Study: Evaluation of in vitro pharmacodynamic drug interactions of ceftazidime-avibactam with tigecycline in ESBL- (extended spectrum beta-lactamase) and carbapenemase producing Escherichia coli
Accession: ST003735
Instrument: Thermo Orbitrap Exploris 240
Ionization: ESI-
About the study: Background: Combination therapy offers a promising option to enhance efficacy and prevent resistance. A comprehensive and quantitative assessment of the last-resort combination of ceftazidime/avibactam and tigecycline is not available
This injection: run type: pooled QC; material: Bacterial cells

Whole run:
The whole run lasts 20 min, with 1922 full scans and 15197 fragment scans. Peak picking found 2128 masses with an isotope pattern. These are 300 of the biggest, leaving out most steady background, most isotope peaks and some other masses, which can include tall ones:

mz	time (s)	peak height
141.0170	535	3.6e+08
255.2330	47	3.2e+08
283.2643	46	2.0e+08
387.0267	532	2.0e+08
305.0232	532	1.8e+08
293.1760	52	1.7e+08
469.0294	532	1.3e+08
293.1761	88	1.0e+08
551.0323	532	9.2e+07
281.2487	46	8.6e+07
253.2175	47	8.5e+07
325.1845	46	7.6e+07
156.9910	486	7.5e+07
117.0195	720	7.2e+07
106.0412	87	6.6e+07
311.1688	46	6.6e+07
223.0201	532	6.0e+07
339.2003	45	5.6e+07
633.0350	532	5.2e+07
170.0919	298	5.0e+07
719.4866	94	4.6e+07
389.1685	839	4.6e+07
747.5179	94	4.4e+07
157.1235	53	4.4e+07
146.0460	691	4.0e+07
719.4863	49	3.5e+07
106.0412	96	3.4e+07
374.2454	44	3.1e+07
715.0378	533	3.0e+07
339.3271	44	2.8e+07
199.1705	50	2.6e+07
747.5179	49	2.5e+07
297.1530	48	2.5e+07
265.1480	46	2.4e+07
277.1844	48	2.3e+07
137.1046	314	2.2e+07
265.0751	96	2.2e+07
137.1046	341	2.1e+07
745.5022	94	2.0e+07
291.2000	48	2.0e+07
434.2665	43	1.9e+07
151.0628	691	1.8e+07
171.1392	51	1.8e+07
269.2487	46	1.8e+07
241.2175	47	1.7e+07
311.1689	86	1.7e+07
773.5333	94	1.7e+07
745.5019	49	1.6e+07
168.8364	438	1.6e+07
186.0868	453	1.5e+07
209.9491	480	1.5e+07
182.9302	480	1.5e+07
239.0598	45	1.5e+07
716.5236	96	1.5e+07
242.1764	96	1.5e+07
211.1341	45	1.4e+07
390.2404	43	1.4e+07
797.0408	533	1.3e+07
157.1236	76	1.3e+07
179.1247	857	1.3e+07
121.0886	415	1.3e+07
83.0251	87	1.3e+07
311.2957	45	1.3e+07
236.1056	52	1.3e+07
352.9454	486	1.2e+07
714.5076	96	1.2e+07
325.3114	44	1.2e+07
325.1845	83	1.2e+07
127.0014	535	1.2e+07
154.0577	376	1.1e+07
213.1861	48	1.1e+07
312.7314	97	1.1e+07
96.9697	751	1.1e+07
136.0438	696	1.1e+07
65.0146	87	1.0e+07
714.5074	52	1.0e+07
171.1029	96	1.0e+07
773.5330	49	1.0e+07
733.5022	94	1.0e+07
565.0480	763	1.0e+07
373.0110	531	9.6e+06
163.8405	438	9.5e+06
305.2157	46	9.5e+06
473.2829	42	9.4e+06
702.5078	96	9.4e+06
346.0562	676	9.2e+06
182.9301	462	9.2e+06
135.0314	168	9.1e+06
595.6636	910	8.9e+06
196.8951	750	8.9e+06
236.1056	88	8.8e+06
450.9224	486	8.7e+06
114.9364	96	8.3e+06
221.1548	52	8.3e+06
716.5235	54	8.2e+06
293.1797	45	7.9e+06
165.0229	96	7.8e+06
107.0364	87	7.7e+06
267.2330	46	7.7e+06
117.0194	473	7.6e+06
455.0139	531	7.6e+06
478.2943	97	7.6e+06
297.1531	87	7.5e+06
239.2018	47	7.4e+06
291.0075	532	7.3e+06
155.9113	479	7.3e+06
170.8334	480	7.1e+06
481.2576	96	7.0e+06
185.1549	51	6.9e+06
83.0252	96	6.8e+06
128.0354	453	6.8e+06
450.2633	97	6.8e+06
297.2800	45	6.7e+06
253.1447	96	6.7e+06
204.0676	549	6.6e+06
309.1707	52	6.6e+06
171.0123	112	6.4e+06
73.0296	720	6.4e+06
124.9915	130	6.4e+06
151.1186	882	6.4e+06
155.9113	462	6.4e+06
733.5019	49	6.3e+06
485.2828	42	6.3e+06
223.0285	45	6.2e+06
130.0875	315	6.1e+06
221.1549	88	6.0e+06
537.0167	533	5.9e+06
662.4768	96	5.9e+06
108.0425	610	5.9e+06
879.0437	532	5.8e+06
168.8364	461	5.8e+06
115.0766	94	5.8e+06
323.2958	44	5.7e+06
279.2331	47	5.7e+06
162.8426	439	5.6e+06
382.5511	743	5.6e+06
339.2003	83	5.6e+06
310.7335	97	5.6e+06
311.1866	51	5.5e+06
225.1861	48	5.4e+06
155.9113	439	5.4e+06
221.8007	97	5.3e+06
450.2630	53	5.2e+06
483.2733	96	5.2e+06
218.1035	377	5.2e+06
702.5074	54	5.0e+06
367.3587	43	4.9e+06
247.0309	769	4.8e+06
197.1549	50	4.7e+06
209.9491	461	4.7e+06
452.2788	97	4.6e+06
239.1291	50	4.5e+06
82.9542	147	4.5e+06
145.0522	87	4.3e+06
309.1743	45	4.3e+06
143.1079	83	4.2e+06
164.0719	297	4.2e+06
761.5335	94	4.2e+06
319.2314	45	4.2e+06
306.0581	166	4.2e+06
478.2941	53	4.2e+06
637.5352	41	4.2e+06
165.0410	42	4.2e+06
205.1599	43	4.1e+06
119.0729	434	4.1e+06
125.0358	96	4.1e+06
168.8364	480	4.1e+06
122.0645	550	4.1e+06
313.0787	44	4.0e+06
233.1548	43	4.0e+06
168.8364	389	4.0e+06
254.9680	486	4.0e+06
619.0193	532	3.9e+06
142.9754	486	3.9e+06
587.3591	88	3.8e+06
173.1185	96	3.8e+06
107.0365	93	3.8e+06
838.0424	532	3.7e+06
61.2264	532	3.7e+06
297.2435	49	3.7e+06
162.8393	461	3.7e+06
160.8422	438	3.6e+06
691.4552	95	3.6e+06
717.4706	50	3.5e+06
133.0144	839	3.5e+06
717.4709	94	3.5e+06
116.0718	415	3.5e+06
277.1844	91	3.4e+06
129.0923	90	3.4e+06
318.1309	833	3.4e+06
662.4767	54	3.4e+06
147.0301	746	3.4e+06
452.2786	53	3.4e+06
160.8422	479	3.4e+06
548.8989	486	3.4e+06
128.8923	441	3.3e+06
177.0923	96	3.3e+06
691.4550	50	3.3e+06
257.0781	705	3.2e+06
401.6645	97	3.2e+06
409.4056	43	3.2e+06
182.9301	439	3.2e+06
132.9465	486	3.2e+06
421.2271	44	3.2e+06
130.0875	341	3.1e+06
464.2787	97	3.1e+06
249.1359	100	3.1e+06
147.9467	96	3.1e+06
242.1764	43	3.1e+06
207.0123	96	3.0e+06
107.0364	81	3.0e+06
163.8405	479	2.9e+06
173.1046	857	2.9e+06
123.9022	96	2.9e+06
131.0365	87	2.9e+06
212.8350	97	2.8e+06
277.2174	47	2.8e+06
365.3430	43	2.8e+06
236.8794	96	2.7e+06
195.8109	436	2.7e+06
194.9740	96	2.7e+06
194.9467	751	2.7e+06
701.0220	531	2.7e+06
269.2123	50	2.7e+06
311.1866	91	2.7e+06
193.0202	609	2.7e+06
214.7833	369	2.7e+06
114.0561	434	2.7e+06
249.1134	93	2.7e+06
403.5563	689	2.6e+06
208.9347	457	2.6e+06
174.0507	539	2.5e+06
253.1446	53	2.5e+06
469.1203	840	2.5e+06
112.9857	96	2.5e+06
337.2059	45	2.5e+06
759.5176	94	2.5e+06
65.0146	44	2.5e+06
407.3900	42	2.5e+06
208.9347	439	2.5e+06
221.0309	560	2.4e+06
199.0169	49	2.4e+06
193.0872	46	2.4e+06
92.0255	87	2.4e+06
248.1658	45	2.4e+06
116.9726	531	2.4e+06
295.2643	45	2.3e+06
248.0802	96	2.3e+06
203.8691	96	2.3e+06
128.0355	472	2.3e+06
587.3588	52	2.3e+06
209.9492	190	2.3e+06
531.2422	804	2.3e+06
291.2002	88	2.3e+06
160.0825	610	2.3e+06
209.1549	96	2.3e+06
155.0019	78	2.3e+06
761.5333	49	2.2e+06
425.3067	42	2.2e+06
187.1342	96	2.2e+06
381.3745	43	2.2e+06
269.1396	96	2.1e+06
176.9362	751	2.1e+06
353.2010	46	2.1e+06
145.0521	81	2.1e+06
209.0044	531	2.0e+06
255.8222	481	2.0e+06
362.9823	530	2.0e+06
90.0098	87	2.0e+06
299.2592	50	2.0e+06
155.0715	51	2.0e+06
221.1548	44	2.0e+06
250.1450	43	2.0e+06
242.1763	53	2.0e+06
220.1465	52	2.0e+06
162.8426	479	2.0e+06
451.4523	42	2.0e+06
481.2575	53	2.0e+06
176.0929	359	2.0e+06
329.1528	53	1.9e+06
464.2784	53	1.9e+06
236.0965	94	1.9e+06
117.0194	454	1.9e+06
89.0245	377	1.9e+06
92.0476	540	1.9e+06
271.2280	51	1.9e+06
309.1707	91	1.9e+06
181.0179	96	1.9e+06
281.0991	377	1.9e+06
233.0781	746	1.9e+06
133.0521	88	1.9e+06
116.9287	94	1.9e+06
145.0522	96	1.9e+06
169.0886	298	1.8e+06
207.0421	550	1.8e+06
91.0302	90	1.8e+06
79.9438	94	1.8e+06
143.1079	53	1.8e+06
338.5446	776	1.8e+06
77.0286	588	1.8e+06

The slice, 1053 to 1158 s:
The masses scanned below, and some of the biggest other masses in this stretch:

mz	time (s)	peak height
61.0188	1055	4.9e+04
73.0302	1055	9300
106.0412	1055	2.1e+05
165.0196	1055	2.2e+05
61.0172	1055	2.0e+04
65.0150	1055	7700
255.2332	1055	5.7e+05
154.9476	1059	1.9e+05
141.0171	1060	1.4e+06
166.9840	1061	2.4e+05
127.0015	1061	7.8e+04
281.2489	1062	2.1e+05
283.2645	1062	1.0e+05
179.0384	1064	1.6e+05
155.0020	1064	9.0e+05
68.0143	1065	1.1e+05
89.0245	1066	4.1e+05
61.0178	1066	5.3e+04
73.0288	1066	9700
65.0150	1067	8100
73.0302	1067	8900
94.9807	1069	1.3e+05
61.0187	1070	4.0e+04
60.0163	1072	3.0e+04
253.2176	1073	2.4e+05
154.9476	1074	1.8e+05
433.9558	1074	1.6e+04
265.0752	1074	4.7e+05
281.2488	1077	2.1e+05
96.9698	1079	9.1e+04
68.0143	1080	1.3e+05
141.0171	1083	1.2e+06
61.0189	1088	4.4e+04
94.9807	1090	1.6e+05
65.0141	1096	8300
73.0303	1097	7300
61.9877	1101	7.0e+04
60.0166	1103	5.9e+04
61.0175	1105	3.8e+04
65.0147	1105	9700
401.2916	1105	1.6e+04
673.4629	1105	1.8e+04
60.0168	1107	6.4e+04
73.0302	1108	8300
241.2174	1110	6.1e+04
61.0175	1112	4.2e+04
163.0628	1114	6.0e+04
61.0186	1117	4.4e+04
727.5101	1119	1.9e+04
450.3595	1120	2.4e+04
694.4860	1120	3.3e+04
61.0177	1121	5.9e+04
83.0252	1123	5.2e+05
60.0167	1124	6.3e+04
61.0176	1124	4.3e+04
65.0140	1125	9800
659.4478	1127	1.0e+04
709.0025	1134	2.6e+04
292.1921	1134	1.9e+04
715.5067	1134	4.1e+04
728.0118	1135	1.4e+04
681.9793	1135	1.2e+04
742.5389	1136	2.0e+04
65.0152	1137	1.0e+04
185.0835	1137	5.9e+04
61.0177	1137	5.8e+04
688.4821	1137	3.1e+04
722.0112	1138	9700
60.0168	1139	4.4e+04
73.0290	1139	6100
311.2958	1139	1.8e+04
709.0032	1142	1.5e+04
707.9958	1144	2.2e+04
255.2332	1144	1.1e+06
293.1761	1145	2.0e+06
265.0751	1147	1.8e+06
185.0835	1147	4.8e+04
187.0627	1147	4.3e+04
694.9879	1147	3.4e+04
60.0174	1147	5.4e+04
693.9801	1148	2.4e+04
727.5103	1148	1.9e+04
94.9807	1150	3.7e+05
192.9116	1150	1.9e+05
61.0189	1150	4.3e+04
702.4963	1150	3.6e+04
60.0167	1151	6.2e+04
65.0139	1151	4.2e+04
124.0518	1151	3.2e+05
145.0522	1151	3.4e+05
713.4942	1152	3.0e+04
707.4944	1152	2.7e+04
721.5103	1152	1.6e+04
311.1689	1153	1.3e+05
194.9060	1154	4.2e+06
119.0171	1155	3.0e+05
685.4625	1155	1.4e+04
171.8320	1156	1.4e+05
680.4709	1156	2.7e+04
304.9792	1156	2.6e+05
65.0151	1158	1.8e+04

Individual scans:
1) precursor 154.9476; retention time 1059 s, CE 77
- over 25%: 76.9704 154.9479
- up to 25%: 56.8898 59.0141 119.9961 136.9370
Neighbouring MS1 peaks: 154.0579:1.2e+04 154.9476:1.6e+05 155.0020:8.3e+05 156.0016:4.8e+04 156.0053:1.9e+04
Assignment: Best ion formula, uncertain: C2H3O4S2-. This scan alone may not settle the call. Estimated probability 0.86. The spectrum may be mixed.
Assigned peaks: 59.0141: C2H3O2- (O2S2 lost); 76.9704: CHO2S- (CH2O2S lost); 136.9370: C2HO3S2- (H2O lost); 154.9479: C2H3O4S2- precursor

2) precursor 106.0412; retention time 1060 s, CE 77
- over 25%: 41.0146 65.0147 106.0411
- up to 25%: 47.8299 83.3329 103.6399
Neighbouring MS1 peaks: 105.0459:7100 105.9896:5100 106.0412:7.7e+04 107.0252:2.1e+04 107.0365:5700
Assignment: C5H4N3-; most likely C5H5N3 as [M-H]-. No structure assigned. Estimated probability 0.88.
Candidates for C5H5N3 [M-H]-, with the chance of each: 5-ethynyl-1H-imidazol-2-amine, C#Cc1cnc(N)[nH]1, p=0.10; CC(CC#N)=NC#N (in silico), p=0.04; not listed, p=0.86
Assigned peaks: 65.0147: C3HN2- (C2H3N lost); 106.0411: C5H4N3- precursor

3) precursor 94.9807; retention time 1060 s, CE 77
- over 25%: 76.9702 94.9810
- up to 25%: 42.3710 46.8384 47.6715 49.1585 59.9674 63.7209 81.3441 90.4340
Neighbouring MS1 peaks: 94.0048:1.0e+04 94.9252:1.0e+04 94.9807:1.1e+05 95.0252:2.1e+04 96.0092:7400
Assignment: Composition CH3O3S-; not identified further. This scan alone may not settle the call. Estimated probability 0.91.
Candidates for CH4O3S [M-H]-, with the chance of each: Methanesulfonic acid, CS(=O)(=O)O, p=0.23; C=S(=O)(O)O, p=0.03; not listed, p=0.74
Assigned peaks: 76.9702: CHO2S- (H2O lost); 94.9810: CH3O3S- precursor

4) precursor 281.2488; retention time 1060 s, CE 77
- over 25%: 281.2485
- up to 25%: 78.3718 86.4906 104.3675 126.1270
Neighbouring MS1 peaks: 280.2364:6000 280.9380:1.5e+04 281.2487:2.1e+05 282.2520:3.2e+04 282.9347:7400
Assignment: Composition C18H33O2-; not identified further. This scan alone may not settle the call.

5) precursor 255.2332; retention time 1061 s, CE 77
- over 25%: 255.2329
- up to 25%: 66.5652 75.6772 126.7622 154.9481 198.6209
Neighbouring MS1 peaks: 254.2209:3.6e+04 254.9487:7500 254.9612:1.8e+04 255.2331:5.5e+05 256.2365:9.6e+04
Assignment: Composition C16H31O2-; not identified further. This scan alone may not settle the call.

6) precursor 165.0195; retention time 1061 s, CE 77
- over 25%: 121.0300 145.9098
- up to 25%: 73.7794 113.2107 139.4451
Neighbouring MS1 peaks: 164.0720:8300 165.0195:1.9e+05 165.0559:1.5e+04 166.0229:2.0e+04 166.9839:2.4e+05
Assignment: C8H5O4-; most likely C8H6O4 as [M-H]-. No structure assigned. This scan alone may not settle the call. Estimated probability 0.90.
Assigned peaks: 121.0300: C7H5O2- (CO2 lost)

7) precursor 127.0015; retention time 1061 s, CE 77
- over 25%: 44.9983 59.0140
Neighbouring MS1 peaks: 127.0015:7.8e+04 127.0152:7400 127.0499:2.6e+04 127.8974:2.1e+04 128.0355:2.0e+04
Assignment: Likely salt cluster ion: C3H4O4Na-. Estimated probability 0.97.

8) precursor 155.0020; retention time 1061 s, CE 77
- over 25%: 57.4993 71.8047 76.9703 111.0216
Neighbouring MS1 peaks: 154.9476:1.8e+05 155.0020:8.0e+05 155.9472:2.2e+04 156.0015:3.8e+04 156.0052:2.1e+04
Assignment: Composition C3H7O5S-; not identified further. This scan alone may not settle the call. Estimated probability 0.92.
Assigned peaks: 76.9703: CHO2S- (C2H6O3 lost)

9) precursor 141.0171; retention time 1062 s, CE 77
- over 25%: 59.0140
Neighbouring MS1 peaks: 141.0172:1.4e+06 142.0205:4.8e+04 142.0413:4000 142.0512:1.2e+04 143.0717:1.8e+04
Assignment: Best ion formula, uncertain: C4H6NaO4-. This ion alone may not settle the call. Estimated probability 0.74.
Assigned peaks: 59.0140: C2H3O2- (C2H3NaO2 lost)

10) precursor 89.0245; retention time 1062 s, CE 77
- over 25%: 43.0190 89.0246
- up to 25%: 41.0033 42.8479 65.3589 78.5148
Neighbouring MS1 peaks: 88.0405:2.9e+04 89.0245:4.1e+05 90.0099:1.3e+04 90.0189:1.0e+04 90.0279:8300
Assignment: Composition C3H5O3-; not identified further. Estimated probability 1.00.
Assigned peaks: 41.0033: C2HO- (CH4O2 lost); 43.0190: C2H3O- (CH2O2 lost); 89.0246: C3H5O3- precursor

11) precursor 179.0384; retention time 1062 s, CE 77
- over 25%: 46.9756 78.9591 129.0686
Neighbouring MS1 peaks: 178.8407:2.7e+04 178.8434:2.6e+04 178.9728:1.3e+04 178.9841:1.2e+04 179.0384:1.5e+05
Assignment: Best ion formula, uncertain: C6H11O4S-. This scan alone may not settle the call. Much of the strong signal is not assigned to this ion.

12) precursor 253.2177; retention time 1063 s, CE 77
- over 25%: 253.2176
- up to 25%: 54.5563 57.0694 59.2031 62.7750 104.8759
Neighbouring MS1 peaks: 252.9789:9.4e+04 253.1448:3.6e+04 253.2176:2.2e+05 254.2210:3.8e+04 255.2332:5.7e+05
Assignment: Composition C16H29O2-; not identified further. This scan alone may not settle the call.

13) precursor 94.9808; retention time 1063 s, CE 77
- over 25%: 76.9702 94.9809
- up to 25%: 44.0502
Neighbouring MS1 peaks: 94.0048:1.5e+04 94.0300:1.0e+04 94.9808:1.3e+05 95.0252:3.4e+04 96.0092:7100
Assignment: CH3O3S-; most likely CH4O3S as [M-H]-. No structure assigned. This scan alone may not settle the call. Estimated probability 0.74.
Candidates for CH4O3S [M-H]-, with the chance of each: Methanesulfonic acid, CS(=O)(=O)O, p=0.29; C=S(=O)(O)O, p=0.05; not listed, p=0.66
Assigned peaks: 76.9702: CHO2S- (H2O lost); 94.9809: CH3O3S- precursor

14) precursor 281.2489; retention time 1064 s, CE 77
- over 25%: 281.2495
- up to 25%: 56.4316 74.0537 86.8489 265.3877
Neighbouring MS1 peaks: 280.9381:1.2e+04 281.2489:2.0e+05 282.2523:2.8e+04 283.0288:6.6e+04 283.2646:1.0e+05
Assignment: Composition C18H33O2-; not identified further. This scan alone may not settle the call.

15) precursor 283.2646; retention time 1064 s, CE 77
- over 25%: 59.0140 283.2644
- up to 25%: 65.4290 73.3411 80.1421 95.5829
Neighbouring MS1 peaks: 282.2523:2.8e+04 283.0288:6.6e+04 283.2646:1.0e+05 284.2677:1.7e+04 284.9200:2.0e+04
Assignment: Composition C18H35O2-; not identified further. This scan alone may not settle the call.

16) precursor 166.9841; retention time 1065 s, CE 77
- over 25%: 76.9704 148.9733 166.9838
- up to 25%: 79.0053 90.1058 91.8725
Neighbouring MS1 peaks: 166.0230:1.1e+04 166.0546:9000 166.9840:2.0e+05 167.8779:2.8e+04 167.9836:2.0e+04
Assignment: Best ion formula, uncertain: C4H7O3S2-. This scan alone may not settle the call. Estimated probability 0.88.
Assigned peaks: 76.9704: CHO2S- (C3H6OS lost); 148.9733: C4H5O2S2- (H2O lost); 166.9838: C4H7O3S2- precursor

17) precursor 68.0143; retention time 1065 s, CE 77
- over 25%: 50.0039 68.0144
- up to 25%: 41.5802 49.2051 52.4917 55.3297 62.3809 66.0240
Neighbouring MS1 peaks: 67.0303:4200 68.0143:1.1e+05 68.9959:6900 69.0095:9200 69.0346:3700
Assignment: C3H2NO-; most likely C3H3NO as [M-H]-. No structure assigned.

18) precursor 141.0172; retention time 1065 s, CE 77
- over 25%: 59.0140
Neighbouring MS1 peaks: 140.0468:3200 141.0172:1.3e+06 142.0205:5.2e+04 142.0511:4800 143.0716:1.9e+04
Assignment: Best ion formula, uncertain: C4H6NaO4-. This ion alone may not settle the call. Estimated probability 0.70.
Assigned peaks: 59.0140: C2H3O2- (C2H3NaO2 lost)

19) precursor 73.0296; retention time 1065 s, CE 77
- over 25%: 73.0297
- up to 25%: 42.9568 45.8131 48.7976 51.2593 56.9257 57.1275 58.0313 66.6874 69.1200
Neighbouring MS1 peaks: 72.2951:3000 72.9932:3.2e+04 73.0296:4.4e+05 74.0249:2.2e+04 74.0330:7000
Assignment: Best ion formula, uncertain: C3H5O2-.

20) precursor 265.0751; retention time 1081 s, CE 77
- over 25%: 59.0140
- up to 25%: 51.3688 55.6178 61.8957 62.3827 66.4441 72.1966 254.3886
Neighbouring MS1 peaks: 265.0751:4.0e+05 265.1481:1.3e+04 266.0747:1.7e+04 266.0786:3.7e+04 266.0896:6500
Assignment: Composition C10H17O6S-; not identified further. This scan alone may not settle the call. Much of the strong signal is not assigned to this ion.

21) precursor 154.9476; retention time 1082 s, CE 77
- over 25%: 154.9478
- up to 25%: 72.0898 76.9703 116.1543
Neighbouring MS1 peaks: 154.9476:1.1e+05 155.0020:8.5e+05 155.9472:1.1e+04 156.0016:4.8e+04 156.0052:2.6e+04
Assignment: Best ion formula, uncertain: C2H3O4S2-. This scan alone may not settle the call. The spectrum may be mixed.

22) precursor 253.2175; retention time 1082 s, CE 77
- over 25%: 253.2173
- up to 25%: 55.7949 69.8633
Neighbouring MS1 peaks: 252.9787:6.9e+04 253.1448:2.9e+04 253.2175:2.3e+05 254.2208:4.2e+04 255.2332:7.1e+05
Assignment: Composition C16H29O2-; not identified further. This scan alone may not settle the call.

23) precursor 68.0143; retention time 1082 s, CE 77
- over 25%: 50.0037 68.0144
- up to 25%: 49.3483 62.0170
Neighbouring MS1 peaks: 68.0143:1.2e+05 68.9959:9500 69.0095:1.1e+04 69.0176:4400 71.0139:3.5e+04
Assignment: C3H2NO-; most likely C3H3NO as [M-H]-. No structure assigned. Estimated probability 0.91.
Assigned peaks: 50.0037: C3N- (H2O lost); 68.0144: C3H2NO- precursor

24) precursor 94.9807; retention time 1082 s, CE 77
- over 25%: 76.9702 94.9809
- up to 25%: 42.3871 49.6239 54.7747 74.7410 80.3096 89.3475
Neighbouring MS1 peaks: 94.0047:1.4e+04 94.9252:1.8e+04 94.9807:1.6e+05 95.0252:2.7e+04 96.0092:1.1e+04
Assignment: Composition CH3O3S-; not identified further. This scan alone may not settle the call. Estimated probability 0.98.
Candidates for CH4O3S [M-H]-, with the chance of each: Methanesulfonic acid, CS(=O)(=O)O, p=0.26; C=S(=O)(O)O, p=0.06; hydroxymethanesulfinic acid, O=S(O)CO, p=0.03; not listed, p=0.65
Assigned peaks: 76.9702: CHO2S- (H2O lost); 94.9809: CH3O3S- precursor

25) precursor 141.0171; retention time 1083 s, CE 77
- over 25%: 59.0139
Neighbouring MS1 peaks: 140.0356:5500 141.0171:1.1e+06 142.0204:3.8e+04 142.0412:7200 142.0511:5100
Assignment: Best ion formula, uncertain: C4H6NaO4-. This ion alone may not settle the call. Estimated probability 0.86.
Assigned peaks: 59.0139: C2H3O2- (C2H3NaO2 lost)

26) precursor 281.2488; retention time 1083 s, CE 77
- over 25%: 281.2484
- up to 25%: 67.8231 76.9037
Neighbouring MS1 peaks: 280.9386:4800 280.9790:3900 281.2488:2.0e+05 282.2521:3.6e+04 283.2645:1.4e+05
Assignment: Composition C18H33O2-; not identified further. This scan alone may not settle the call.

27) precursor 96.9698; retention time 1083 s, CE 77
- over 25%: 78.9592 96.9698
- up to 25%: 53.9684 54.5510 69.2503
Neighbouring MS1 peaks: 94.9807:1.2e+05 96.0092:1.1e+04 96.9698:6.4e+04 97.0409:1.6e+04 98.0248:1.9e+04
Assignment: Best ion formula, uncertain: CH2ClO3-. This scan alone may not settle the call. Estimated probability 0.90.
Candidates for CH3ClO3 [M-H]-, with the chance of each: chloromethanetriol, OC(O)(O)Cl, p=0.23; not listed, p=0.77
Assigned peaks: 78.9592: CClO2- (H2O lost); 96.9698: CH2ClO3- precursor

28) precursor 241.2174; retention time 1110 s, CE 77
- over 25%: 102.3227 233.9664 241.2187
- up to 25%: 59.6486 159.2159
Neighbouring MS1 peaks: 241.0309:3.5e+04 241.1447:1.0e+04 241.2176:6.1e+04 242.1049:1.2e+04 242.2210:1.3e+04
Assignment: Composition C15H29O2-; not identified further. This scan alone may not settle the call. The spectrum may be mixed.

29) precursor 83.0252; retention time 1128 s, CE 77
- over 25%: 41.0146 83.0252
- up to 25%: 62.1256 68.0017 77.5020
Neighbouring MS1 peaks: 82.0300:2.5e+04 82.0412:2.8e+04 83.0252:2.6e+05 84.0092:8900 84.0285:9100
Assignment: C3H3N2O-; most likely C3H4N2O as [M-H]-. No structure assigned. Estimated probability 0.99.
Candidates for C3H4N2O [M-H]-, with the chance of each: N-cyanoacetamide, CC(=O)NC#N, p=0.39; not listed, p=0.61
Assigned peaks: 68.0017: C2N2O-•; 83.0252: C3H3N2O- precursor

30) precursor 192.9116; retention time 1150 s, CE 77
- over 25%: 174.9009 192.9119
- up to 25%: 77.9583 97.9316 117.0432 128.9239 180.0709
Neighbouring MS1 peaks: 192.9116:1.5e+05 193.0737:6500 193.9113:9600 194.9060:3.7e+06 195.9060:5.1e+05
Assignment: Reads as inorganic or metal-containing ion. Estimated probability 0.65.

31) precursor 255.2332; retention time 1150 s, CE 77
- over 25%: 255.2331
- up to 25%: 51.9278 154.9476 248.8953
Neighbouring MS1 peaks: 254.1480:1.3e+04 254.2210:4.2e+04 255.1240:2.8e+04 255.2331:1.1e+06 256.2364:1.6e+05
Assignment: Composition C16H31O2-; not identified further.

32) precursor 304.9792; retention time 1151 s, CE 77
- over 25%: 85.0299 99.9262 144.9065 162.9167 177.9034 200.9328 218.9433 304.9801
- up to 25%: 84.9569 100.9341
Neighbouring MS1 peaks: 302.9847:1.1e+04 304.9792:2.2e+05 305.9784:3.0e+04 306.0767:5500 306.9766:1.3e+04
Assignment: Reads as inorganic or metal-containing ion. Estimated probability 0.80.

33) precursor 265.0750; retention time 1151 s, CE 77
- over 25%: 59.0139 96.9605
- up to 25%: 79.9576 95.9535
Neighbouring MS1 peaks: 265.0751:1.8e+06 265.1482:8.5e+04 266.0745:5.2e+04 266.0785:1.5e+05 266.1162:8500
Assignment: Best ion formula, uncertain: C10H17O6S-. This scan alone may not settle the call. Estimated probability 0.87.
Assigned peaks: 59.0139: C2H3O2-; 96.9605: HO4S- (C10H16O2 lost)

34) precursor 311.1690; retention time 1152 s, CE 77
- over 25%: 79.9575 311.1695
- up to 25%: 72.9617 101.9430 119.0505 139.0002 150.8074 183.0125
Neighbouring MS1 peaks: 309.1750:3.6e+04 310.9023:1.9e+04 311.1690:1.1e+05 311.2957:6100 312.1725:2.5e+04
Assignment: C17H27O3S-; most likely C17H28O3S as [M-H]-. No structure assigned. Estimated probability 0.92. Likely class: Benzene and substituted derivatives.
Candidates for C17H28O3S [M-H]-, with the chance of each: 4-undecan-3-ylbenzenesulfonic acid, CCCCCCCCC(CC)c1ccc(S(=O)(=O)O)cc1, p=0.10; C11-LAS, CCCCCCC(CCCC)c1ccc(S(=O)(=O)O)cc1, p=0.07; 4-undecan-6-ylbenzenesulfonic acid, CCCCCC(CCCCC)c1ccc(S(=O)(=O)O)cc1, p=0.05; 4-undecan-2-ylbenzenesulfonic acid, CCCCCCCCCC(C)c1ccc(S(=O)(=O)O)cc1, p=0.04; not listed, p=0.74
Assigned peaks: 119.0505: C8H7O- (C9H20O2S lost); 183.0125: C8H7O3S- (C9H20 lost); 311.1695: C17H27O3S- precursor

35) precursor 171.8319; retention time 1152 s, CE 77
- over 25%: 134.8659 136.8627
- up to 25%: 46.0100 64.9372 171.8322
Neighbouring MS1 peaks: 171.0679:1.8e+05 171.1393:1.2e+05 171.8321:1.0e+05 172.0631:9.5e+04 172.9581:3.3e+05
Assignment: Reads as inorganic or metal-containing ion. Estimated probability 0.65. The spectrum may be mixed.

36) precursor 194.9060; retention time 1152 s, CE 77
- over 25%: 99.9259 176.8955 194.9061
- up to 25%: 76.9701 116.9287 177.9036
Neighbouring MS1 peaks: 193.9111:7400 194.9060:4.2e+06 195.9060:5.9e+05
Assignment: Reads as inorganic or metal-containing ion. Estimated probability 0.80.

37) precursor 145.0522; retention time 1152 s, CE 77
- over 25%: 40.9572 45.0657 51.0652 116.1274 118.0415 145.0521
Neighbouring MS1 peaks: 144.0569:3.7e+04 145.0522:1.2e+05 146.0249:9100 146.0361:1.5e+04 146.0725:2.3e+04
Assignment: C7H5N4-; most likely C7H6N4 as [M-H]-. No structure assigned. Much of the strong signal is not assigned to this ion.

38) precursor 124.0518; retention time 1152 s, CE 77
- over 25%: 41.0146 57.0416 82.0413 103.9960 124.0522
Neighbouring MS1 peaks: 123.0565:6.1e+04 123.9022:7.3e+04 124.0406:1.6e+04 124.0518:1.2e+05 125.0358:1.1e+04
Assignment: C5H6N3O-; most likely C5H7N3O as [M-H]-. No structure assigned. Estimated probability 0.88.
Candidates for C5H7N3O [M-H]-, with the chance of each: N-(1H-pyrazol-3-yl)acetamide, CC(=O)Nc1cc[nH]n1, p=0.06; 4-amino-2-methyl-1H-pyrimidin-6-one, Cc1nc(N)cc(=O)[nH]1, p=0.03; 1-(triazol-1-yl)propan-2-one, CC(=O)Cn1ccnn1, p=0.03; not listed, p=0.88
Assigned peaks: 82.0413: C3H4N3- (C2H2O lost); 124.0522: C5H6N3O- precursor

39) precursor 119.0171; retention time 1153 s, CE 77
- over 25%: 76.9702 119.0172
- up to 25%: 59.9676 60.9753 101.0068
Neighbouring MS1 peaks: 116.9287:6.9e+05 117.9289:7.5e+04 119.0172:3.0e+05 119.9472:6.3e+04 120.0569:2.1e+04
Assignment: Best ion formula, uncertain: C4H7O2S-. Estimated probability 0.51. Likely class: Sulfonyls.
Assigned peaks: 60.9753: CHOS- (C3H6O lost); 76.9702: CHO2S- (C3H6 lost); 101.0068: C4H5OS- (H2O lost); 119.0172: C4H7O2S- precursor

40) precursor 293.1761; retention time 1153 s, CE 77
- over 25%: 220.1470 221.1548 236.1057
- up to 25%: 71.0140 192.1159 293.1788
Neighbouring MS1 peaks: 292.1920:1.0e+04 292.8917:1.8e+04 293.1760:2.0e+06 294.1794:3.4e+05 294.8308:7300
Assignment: [M-H]- of C17H26O4; probably CC(C)(C)C1=CC(O)(CCC(=O)O)C=C(C(C)(C)C)C1=O or a near isomer. Estimated probability 0.81. Likely class: Prenol lipids.
Candidates for C17H26O4 [M-H]-, with the chance of each: CC(C)(C)C1=CC(O)(CCC(=O)O)C=C(C(C)(C)C)C1=O, p=0.44; not listed, p=0.56
Assigned peaks: 71.0140: C3H3O2-; 220.1470: C14H20O2-•; 221.1548: C14H21O2- (C3H4O2 lost); 236.1057: C13H16O4-•; 293.1788: C17H25O4- precursor

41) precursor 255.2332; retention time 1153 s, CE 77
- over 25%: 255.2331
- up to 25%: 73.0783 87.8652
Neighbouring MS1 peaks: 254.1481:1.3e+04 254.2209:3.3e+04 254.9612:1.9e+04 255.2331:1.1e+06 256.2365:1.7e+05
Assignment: Composition C16H31O2-; not identified further. This scan alone may not settle the call.

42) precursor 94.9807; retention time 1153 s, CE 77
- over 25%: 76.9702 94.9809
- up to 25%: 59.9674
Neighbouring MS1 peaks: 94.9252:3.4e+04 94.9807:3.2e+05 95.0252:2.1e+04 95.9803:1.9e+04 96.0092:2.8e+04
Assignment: Composition CH3O3S-; not identified further. This scan alone may not settle the call. Estimated probability 0.96.
Candidates for CH4O3S [M-H]-, with the chance of each: Methanesulfonic acid, CS(=O)(=O)O, p=0.22; C=S(=O)(O)O, p=0.05; not listed, p=0.73
Assigned peaks: 76.9702: CHO2S- (H2O lost); 94.9809: CH3O3S- precursor

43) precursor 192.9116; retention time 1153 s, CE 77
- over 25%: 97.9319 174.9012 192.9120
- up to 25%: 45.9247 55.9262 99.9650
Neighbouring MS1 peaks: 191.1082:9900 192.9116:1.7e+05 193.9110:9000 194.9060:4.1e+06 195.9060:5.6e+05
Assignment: Reads as inorganic or metal-containing ion. Estimated probability 0.65.

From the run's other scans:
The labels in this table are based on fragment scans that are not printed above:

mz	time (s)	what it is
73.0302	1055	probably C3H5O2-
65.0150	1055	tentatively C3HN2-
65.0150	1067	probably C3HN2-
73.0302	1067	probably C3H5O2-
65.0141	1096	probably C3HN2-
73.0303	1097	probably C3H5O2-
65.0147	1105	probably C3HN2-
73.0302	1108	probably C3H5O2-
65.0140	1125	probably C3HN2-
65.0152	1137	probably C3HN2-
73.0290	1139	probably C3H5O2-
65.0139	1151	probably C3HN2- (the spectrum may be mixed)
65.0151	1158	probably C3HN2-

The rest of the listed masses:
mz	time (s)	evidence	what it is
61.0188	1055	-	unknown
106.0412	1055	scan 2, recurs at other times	probably C5H5N3 [M-H]- (perhaps background, or a peak's tail)
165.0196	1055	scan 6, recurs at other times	probably C8H6O4 [M-H]- (perhaps background, or a peak's tail)
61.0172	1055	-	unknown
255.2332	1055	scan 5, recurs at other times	probably C16H31O2- (perhaps background, or a peak's tail)
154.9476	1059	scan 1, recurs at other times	tentatively C2H3O4S2- (the spectrum may be mixed) (perhaps background, or a peak's tail)
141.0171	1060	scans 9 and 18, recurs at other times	tentatively C4H6NaO4- (perhaps background, or a peak's tail)
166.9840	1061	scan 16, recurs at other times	tentatively C4H7O3S2- (perhaps background, or a peak's tail)
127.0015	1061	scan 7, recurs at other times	probably a salt cluster ion (perhaps background, or a peak's tail)
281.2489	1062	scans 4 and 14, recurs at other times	probably C18H33O2- (perhaps background, or a peak's tail)
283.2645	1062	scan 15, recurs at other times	probably C18H35O2- (perhaps background, or a peak's tail)
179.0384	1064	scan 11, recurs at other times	tentatively C6H11O4S- (the spectrum may be mixed) (perhaps background, or a peak's tail)
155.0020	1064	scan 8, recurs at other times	probably C3H7O5S- (perhaps background, or a peak's tail)
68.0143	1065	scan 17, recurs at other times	probably C3H3NO [M-H]- (perhaps background, or a peak's tail)
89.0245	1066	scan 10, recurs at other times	C3H5O3- (perhaps background, or a peak's tail)
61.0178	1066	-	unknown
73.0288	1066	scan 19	tentatively C3H5O2-
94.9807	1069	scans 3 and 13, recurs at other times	probably CH4O3S [M-H]- (perhaps background, or a peak's tail)
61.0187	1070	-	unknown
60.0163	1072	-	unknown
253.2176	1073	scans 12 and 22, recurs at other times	probably C16H29O2- (perhaps background, or a peak's tail)
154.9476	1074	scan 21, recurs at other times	tentatively C2H3O4S2- (the spectrum may be mixed) (perhaps background, or a peak's tail)
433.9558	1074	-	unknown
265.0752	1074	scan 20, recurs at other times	probably C10H17O6S- (the spectrum may be mixed) (perhaps background, or a peak's tail)
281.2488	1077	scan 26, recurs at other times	probably C18H33O2- (perhaps background, or a peak's tail)
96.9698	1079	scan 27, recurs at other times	tentatively CH2ClO3- (perhaps background, or a peak's tail)
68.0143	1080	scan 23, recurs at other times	probably C3H3NO [M-H]- (perhaps background, or a peak's tail)
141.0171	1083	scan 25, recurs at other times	tentatively C4H6NaO4- (perhaps background, or a peak's tail)
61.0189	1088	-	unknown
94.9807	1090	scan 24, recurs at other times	probably CH3O3S- (perhaps background, or a peak's tail)
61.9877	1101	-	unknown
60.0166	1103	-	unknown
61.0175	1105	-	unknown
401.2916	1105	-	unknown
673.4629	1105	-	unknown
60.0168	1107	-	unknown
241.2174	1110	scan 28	probably C15H29O2- (the spectrum may be mixed)
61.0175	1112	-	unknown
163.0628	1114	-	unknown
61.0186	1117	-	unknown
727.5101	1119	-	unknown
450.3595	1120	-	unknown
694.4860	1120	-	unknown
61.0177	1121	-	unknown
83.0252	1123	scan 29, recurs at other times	probably C3H4N2O [M-H]- (perhaps background, or a peak's tail)
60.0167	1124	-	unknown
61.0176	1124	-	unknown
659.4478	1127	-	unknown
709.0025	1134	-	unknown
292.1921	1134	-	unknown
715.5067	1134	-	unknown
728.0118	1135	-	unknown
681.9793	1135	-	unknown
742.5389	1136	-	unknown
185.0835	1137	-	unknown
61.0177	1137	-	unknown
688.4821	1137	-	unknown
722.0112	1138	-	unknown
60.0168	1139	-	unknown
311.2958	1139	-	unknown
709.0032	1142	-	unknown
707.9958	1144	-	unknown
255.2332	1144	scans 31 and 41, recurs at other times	probably C16H31O2- (perhaps background, or a peak's tail)
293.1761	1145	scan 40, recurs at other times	likely CC(C)(C)C1=CC(O)(CCC(=O)O)C=C(C(C)(C)C)C1=O or an isomer, C17H26O4 [M-H]-, usually a lab contaminant (perhaps background, or a peak's tail)
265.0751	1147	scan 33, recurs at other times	tentatively C10H17O6S- (perhaps background, or a peak's tail)
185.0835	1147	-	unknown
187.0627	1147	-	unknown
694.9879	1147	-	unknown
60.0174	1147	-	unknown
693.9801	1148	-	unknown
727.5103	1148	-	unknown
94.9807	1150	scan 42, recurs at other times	probably CH3O3S- (perhaps background, or a peak's tail)
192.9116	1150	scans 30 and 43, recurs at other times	probably an inorganic or metal-containing ion (perhaps background, or a peak's tail)
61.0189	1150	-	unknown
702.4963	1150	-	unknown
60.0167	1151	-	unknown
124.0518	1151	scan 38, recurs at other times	probably C5H7N3O [M-H]- (perhaps background, or a peak's tail)
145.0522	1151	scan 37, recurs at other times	probably C7H6N4 [M-H]- (the spectrum may be mixed) (perhaps background, or a peak's tail)
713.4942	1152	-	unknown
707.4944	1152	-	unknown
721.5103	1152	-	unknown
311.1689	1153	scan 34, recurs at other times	probably C17H28O3S [M-H]- (perhaps background, or a peak's tail)
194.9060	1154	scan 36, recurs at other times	probably an inorganic or metal-containing ion (perhaps background, or a peak's tail)
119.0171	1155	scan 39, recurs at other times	tentatively C4H7O2S- (perhaps background, or a peak's tail)
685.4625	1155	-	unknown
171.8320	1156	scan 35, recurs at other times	probably an inorganic or metal-containing ion (perhaps background, or a peak's tail)
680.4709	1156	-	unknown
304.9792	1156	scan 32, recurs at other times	probably an inorganic or metal-containing ion (perhaps background, or a peak's tail)